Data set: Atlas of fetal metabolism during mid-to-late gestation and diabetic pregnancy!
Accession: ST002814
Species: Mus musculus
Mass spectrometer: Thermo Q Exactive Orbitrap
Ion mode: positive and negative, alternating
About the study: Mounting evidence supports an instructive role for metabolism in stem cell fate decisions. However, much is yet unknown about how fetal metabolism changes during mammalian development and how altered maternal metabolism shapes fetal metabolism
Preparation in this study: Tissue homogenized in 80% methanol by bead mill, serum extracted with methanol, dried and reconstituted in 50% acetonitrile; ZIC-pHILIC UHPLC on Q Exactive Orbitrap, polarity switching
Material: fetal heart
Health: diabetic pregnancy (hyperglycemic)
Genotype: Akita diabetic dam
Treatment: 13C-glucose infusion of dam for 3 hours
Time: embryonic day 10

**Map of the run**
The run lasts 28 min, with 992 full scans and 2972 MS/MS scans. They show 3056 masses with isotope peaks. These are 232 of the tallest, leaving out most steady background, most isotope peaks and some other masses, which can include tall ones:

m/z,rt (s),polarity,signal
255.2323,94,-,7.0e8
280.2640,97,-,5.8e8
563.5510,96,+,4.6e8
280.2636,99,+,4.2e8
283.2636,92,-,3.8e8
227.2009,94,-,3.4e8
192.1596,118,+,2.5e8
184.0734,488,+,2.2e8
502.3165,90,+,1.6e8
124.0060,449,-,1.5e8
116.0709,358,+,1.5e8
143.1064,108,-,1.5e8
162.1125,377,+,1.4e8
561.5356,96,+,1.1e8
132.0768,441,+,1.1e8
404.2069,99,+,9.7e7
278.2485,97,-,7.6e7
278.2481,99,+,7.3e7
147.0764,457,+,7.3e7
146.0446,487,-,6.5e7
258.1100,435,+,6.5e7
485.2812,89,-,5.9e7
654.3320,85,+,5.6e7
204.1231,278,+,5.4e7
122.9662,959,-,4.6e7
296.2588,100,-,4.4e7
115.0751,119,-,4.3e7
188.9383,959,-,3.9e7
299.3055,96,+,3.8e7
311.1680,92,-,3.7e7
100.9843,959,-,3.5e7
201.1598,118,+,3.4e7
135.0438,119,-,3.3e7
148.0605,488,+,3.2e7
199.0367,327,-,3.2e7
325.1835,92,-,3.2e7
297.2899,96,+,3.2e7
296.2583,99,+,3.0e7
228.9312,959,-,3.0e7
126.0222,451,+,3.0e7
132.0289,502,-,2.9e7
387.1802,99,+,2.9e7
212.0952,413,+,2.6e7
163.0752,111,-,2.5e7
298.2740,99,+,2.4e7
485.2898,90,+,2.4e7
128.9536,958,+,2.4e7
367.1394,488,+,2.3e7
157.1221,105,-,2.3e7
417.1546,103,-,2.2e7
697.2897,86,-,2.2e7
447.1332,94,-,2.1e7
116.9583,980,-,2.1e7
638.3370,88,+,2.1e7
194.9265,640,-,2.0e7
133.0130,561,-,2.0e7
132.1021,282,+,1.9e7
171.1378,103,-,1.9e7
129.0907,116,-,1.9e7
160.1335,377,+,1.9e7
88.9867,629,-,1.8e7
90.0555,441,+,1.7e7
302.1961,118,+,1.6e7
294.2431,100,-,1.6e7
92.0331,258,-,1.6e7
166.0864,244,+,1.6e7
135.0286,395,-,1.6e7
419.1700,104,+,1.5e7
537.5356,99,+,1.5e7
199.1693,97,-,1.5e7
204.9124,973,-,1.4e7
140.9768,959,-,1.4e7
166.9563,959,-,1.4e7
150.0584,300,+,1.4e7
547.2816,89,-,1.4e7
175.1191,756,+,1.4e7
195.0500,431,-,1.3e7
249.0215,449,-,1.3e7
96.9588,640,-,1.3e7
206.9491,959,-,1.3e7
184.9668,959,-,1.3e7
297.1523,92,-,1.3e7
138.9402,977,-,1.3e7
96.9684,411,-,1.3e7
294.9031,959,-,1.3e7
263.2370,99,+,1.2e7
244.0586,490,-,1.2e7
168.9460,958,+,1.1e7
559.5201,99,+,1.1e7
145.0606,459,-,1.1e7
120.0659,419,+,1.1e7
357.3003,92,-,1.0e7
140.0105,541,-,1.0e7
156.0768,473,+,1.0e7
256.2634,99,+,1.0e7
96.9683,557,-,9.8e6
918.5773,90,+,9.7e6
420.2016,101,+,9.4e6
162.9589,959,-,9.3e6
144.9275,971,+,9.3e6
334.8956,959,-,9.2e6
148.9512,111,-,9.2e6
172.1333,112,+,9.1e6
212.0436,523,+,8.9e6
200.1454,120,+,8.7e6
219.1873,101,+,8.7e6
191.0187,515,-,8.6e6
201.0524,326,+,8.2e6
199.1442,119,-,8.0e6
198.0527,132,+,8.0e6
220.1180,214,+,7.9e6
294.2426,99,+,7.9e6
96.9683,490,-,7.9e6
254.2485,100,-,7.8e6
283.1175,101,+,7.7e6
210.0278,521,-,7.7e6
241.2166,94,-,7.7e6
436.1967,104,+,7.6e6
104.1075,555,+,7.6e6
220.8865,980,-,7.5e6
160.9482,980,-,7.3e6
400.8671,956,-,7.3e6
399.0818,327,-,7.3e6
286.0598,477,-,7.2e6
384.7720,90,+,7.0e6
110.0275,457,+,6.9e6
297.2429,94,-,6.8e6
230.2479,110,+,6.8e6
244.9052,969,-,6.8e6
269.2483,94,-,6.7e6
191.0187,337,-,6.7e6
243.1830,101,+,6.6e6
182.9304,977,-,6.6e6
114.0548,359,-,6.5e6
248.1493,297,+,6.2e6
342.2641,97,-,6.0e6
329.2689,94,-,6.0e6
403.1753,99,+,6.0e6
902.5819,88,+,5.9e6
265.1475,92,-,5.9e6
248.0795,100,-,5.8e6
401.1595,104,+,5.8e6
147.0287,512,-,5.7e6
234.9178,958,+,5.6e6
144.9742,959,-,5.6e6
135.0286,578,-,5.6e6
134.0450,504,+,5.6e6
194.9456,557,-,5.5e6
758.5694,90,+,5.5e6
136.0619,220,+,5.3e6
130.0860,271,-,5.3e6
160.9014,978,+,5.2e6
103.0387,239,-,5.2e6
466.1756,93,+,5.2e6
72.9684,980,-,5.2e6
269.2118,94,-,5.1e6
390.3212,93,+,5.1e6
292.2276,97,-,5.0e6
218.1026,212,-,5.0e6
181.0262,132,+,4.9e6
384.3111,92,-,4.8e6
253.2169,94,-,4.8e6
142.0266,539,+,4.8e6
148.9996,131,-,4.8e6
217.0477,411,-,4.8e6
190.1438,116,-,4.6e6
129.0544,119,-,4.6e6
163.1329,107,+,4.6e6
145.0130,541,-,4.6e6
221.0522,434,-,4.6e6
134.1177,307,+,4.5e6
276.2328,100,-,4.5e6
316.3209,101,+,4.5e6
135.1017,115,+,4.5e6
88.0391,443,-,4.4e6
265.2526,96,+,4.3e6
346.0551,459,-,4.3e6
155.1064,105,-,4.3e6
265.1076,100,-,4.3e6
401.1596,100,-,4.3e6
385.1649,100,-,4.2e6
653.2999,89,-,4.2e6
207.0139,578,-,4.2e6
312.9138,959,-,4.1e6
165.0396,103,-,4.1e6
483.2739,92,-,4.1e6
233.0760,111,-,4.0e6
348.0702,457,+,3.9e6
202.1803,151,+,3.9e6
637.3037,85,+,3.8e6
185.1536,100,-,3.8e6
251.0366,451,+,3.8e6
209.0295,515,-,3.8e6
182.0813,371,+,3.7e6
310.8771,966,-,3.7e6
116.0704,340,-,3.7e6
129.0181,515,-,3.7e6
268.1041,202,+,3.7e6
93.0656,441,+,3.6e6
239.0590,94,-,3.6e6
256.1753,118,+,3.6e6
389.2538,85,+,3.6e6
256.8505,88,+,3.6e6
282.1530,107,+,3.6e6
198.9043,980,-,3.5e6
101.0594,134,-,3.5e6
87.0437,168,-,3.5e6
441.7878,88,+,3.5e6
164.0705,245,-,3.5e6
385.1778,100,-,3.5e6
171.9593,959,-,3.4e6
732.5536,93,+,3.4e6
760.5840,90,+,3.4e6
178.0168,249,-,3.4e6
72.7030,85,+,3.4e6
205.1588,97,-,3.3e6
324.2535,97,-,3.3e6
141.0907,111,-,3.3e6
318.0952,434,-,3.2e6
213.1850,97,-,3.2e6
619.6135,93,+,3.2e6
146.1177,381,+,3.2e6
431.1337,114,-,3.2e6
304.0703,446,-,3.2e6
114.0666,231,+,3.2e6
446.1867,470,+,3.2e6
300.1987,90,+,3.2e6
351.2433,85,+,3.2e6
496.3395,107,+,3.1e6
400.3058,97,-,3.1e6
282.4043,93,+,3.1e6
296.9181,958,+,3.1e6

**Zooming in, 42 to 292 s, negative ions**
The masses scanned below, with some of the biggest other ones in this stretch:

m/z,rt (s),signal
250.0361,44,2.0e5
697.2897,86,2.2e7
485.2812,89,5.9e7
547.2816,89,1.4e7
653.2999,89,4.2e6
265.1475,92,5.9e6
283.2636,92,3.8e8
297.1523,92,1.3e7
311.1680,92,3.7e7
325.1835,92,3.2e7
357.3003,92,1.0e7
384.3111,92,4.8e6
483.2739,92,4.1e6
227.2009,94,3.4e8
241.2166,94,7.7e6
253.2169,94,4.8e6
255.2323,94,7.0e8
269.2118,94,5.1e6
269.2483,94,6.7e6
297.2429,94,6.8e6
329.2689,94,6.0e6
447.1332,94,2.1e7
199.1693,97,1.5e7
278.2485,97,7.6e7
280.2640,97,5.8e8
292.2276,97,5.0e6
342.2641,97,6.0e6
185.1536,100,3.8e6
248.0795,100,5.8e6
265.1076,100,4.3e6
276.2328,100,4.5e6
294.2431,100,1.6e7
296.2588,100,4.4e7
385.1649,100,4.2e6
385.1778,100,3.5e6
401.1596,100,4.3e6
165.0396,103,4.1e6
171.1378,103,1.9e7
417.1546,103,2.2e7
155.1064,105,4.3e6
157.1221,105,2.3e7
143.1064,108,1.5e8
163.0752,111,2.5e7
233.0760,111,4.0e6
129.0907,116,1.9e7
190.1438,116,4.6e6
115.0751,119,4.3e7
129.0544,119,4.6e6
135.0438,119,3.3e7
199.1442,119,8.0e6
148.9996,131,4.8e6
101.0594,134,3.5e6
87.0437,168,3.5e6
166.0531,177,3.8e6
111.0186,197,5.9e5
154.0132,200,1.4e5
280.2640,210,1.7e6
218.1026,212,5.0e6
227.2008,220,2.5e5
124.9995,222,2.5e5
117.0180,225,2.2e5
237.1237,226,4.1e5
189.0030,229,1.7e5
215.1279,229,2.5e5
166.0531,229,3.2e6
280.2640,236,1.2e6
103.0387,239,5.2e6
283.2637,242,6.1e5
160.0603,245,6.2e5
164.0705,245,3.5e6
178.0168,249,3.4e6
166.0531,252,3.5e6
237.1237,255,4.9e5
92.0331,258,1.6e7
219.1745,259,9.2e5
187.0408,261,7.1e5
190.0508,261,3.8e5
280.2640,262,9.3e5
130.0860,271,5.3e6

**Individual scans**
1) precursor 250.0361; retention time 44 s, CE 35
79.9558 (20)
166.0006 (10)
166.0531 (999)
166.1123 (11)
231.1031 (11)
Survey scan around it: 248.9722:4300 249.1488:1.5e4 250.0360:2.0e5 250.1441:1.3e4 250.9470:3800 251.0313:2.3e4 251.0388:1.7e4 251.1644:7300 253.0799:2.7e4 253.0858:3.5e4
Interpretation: Level 4: C6H12F3NO4S | [M-H]-.
Assigned peaks:
- 166.0531 = C5H9FNO4- (CH2F2S lost)

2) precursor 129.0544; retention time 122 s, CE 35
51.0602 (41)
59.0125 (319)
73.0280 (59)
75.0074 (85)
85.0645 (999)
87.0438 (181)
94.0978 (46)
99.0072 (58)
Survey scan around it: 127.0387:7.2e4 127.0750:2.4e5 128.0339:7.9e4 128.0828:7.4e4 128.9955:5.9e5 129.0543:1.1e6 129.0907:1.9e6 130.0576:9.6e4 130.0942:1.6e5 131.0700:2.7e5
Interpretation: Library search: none. No formula scored well. Neutral losses: CO2 to 85.0645. The spectrum may be mixed.

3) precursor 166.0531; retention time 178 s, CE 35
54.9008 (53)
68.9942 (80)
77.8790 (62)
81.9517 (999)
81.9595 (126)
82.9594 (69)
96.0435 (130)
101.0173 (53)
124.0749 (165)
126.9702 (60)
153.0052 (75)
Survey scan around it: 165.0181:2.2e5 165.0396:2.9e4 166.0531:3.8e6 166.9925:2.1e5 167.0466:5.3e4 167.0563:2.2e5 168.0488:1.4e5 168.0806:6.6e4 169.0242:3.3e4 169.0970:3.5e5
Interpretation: Reads as inorganic or metal-containing ion. Estimated probability 0.80.

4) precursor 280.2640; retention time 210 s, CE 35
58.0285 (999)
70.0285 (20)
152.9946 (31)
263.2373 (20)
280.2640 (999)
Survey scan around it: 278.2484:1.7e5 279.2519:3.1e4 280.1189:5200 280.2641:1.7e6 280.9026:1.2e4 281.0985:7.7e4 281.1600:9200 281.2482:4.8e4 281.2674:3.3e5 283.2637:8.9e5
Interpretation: Ion formula C18H34NO-; adduct and structure open.

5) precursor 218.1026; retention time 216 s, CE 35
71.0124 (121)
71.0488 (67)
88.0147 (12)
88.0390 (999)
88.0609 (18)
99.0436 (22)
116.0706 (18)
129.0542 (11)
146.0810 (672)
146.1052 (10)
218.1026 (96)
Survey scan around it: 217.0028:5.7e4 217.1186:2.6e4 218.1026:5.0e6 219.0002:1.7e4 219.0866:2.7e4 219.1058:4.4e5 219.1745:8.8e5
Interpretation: Best structure, with high confidence: pantothenic acid, CC(C)(CO)C(O)C(=O)NCCC(=O)O (C9H17NO5, [M-H]-).

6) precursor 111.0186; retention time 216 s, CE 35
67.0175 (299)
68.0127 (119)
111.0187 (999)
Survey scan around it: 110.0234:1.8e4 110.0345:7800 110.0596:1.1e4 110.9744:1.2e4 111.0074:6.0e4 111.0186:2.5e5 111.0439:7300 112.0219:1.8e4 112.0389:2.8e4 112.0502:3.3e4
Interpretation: Reads as inorganic or metal-containing ion. A better scan would help confirm this. Estimated probability 0.76.

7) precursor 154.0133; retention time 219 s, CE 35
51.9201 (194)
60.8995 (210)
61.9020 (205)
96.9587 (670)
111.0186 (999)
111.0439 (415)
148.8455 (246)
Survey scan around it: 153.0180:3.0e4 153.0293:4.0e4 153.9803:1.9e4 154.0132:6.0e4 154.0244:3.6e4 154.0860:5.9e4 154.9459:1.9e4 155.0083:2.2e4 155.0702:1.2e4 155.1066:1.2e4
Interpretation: Reads as inorganic or metal-containing ion. Estimated probability 0.65. The spectrum may be mixed.

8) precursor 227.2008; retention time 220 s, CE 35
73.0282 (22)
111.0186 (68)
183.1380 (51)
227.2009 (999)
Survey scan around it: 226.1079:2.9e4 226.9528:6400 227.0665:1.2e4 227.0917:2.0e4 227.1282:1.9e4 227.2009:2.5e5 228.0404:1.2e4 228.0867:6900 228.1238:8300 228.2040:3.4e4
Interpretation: Tentative composition C14H27O2-.

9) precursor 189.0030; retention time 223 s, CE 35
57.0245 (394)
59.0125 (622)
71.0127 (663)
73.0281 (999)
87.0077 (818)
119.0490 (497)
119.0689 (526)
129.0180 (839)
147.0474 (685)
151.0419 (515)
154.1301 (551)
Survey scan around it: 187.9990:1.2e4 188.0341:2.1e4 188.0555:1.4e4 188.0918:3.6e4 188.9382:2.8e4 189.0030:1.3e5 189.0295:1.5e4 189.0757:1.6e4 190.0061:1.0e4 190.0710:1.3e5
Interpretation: Tentative composition C6H5O7-. A better scan would help confirm this.

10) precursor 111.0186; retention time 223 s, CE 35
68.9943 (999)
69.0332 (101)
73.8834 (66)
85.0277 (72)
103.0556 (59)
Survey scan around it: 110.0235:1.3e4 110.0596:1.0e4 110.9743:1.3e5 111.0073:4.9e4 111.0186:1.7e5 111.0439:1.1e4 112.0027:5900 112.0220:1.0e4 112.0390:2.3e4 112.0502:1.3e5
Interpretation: Reads as inorganic or metal-containing ion. A better scan would help confirm this. Estimated probability 0.76. The spectrum may be mixed.

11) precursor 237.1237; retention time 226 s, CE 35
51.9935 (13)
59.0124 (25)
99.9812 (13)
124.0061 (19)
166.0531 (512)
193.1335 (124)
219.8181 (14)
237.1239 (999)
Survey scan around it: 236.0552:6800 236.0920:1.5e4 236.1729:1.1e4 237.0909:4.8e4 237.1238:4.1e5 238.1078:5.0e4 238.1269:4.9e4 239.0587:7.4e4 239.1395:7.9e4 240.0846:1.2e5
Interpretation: Tentative composition C12H17N2O3-. A better scan would help confirm this.

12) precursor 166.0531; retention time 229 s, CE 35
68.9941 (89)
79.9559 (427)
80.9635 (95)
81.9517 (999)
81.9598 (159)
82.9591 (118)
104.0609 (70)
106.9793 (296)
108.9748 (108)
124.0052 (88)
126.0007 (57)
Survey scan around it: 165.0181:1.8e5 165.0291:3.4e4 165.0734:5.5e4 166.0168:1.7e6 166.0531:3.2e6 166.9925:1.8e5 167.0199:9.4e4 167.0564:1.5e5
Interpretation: Reads as inorganic or metal-containing ion. Estimated probability 0.80.

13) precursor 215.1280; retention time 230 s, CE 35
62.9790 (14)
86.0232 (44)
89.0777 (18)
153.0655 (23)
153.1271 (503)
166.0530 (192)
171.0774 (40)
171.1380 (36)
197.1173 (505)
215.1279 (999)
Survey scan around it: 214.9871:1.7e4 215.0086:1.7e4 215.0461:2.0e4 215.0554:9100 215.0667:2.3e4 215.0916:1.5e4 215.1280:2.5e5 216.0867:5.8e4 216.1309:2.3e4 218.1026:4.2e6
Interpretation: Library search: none. No formula scored well. Neutral losses: H2O to 197.1173. Small ions: 171.0774 C7H11N2O3-.

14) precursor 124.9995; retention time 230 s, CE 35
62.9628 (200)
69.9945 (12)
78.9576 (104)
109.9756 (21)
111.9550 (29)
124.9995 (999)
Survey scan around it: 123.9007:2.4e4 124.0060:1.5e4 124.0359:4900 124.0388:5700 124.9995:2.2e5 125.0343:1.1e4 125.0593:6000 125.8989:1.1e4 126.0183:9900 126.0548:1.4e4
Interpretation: Reads as inorganic or metal-containing ion. Estimated probability 0.80.

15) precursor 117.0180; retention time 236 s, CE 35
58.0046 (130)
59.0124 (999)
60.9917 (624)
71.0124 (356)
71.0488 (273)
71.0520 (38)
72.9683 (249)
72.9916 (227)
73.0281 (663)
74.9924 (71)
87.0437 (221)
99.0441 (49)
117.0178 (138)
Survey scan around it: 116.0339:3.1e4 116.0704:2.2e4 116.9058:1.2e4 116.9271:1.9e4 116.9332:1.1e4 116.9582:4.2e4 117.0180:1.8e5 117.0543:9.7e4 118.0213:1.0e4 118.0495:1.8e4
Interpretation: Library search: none. No formula scored well. Neutral losses: CO2 to 73.0281, CH2O2 to 71.0124. The spectrum may be mixed.

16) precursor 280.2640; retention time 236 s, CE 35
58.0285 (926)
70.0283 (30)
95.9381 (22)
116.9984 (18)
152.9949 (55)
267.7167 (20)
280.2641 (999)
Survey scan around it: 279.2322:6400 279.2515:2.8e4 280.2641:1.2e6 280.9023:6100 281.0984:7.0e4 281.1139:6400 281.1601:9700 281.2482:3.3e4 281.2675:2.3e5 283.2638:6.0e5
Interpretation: Tentative composition C18H34NO-.

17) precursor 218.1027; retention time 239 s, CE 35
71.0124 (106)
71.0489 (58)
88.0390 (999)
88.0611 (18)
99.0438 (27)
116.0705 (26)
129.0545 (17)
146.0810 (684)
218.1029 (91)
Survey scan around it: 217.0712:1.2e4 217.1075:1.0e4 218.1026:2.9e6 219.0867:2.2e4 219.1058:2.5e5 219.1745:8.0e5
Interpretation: Best structure, with high confidence: pantothenic acid, CC(C)(CO)C(O)C(=O)NCCC(=O)O (C9H17NO5, [M-H]-).

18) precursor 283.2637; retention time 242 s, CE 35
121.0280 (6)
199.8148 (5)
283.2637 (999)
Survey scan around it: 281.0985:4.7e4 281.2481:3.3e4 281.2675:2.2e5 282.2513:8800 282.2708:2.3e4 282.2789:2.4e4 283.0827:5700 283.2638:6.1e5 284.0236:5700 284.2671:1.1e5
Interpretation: Tentative composition C18H35O2-. A better scan would help confirm this.

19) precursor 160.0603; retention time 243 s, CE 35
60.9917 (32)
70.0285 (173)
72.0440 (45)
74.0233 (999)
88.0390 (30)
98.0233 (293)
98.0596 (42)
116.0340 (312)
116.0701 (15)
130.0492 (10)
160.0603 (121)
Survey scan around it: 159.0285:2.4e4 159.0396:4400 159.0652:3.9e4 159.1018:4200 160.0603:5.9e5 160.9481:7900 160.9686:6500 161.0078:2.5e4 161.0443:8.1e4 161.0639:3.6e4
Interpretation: Likely N-acetyl-threonine, CC(=O)NC(C(=O)O)C(C)O (C6H11NO4, [M-H]-).

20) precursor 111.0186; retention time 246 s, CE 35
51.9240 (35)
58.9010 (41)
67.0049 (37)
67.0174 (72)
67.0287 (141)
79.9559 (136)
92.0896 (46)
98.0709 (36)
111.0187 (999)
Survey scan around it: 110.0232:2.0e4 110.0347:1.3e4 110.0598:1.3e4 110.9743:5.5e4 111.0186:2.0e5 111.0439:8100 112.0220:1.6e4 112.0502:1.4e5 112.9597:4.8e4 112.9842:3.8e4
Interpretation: Reads as inorganic or metal-containing ion. A better scan would help confirm this. Estimated probability 0.78.

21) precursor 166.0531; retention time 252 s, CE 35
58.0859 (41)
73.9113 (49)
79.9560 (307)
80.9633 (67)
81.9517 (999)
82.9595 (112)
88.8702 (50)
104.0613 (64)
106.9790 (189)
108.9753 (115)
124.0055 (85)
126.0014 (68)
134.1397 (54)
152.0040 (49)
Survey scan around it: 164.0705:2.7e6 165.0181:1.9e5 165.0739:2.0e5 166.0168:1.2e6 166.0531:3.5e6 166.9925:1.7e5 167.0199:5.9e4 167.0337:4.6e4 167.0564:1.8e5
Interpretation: Reads as inorganic or metal-containing ion. Estimated probability 0.80.

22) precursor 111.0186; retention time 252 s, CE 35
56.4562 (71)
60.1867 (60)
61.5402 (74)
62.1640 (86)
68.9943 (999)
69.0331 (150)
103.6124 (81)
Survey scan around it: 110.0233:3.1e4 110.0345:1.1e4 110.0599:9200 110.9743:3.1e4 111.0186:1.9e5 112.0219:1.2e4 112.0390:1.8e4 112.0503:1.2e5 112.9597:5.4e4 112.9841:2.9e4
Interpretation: Reads as inorganic or metal-containing ion. A better scan would help confirm this. Estimated probability 0.77.

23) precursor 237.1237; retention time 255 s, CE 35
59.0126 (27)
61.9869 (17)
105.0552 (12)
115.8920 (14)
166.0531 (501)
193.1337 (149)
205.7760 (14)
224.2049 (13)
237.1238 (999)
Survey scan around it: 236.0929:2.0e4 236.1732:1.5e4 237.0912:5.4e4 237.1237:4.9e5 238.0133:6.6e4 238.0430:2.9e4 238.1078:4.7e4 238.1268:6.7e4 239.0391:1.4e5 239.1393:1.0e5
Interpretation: Tentative composition C12H17N2O3-. A better scan would help confirm this.

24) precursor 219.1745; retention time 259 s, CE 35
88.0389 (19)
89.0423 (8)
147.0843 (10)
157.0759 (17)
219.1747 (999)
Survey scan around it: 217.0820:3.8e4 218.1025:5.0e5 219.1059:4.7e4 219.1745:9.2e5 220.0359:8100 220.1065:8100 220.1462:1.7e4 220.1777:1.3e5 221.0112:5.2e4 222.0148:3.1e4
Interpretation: Ion formula C15H23O-; adduct and structure open. A better scan would help confirm this.

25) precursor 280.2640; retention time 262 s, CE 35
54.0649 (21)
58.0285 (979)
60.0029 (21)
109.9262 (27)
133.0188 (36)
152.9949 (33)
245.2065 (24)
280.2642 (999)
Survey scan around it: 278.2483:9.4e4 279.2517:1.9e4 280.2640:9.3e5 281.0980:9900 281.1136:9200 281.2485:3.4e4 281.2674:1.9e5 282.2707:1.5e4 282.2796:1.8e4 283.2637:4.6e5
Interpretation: Tentative composition C18H34NO-.

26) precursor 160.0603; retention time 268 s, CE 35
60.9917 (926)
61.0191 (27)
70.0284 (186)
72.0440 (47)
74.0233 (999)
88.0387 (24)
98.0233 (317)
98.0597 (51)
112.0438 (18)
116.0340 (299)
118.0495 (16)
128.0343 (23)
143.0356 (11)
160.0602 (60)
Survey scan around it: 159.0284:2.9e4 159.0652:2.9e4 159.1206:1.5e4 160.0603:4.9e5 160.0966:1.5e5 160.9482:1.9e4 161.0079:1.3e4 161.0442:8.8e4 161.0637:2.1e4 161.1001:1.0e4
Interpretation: Likely N-acetyl-threonine, CC(=O)NC(C(=O)O)C(C)O (C6H11NO4, [M-H]-).

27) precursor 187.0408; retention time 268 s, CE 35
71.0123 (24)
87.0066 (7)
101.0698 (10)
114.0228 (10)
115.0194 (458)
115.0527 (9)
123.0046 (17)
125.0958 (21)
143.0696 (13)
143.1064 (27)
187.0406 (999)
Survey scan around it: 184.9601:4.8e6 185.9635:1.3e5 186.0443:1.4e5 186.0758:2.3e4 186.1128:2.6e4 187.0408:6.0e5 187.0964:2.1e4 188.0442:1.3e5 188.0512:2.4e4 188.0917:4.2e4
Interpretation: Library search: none. Tentative formulas, best first: C11H7O3-, score 0.44.

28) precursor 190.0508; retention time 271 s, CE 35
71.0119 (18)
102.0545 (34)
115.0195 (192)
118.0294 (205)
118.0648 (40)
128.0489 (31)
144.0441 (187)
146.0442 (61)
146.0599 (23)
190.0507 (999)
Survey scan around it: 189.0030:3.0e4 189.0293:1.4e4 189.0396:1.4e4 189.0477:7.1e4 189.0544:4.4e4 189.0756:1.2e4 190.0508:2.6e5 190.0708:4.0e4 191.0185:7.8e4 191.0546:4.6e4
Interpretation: Tentative composition C10H8NO3-. Estimated probability 0.73.
Assigned peaks:
- 190.0507 = C10H8NO3- precursor
- 118.0294 = C7H4NO- (C3H4O2 lost)

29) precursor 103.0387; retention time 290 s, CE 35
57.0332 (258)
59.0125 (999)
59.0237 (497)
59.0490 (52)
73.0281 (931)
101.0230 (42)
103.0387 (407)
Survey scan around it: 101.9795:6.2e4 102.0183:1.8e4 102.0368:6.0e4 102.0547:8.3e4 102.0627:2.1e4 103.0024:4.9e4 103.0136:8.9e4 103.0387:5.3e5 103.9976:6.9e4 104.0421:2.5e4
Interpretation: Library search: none. No formula scored well. Neutral losses: CH2O to 73.0281, CH2O2 to 57.0332.

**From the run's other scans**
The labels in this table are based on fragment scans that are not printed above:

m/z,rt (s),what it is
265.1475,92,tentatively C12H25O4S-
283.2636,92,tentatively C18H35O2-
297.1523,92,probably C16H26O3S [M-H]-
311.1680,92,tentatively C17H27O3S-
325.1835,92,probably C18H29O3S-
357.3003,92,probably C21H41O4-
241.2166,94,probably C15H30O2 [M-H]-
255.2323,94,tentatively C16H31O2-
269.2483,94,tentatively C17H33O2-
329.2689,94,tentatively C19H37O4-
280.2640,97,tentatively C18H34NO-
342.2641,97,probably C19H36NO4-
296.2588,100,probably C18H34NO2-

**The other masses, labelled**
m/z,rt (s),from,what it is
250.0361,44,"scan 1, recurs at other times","probably C6H12F3NO4S [M-H]- (perhaps background, or a peak's tail)"
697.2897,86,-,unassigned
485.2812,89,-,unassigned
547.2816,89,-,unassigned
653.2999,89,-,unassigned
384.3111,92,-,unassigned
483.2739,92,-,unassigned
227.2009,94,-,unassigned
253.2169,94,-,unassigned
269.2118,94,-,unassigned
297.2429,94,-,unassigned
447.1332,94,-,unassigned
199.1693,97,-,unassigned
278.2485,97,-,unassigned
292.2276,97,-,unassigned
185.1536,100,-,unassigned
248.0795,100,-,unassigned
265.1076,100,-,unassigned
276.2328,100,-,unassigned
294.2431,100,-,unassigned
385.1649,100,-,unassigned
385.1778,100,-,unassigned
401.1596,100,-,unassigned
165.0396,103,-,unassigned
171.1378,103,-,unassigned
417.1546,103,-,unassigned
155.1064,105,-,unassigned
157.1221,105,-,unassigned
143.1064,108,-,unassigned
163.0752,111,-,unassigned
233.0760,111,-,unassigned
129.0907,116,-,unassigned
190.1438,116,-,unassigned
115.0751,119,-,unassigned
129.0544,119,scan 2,unassigned
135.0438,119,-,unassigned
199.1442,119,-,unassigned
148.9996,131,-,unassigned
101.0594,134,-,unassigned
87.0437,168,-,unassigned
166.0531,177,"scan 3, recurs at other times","probably an inorganic or metal-containing ion (perhaps background, or a peak's tail)"
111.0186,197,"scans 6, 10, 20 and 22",probably an inorganic or metal-containing ion
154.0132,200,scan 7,probably an inorganic or metal-containing ion
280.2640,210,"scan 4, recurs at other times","probably C18H34NO- (perhaps background, or a peak's tail)"
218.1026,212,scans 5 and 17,"likely pantothenic acid, C9H17NO5 [M-H]-"
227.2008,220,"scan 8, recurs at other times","tentatively C14H27O2- (perhaps background, or a peak's tail)"
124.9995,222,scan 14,probably an inorganic or metal-containing ion
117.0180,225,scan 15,unassigned
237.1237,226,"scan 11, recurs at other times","tentatively C12H17N2O3- (perhaps background, or a peak's tail)"
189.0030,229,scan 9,tentatively C6H5O7-
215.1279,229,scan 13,unassigned
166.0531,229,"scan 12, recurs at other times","probably an inorganic or metal-containing ion (perhaps background, or a peak's tail)"
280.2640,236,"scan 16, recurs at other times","tentatively C18H34NO- (perhaps background, or a peak's tail)"
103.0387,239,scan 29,unassigned
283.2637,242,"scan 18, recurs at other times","tentatively C18H35O2- (perhaps background, or a peak's tail)"
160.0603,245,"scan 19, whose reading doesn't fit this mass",unassigned
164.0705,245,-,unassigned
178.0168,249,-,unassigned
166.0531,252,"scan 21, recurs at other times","probably an inorganic or metal-containing ion (perhaps background, or a peak's tail)"
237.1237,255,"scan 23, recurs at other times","tentatively C12H17N2O3- (perhaps background, or a peak's tail)"
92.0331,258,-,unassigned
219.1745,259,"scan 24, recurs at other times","probably C15H23O- (perhaps background, or a peak's tail)"
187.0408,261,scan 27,unassigned
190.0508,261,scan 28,tentatively C10H8NO3-
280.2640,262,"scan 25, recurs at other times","tentatively C18H34NO- (perhaps background, or a peak's tail)"
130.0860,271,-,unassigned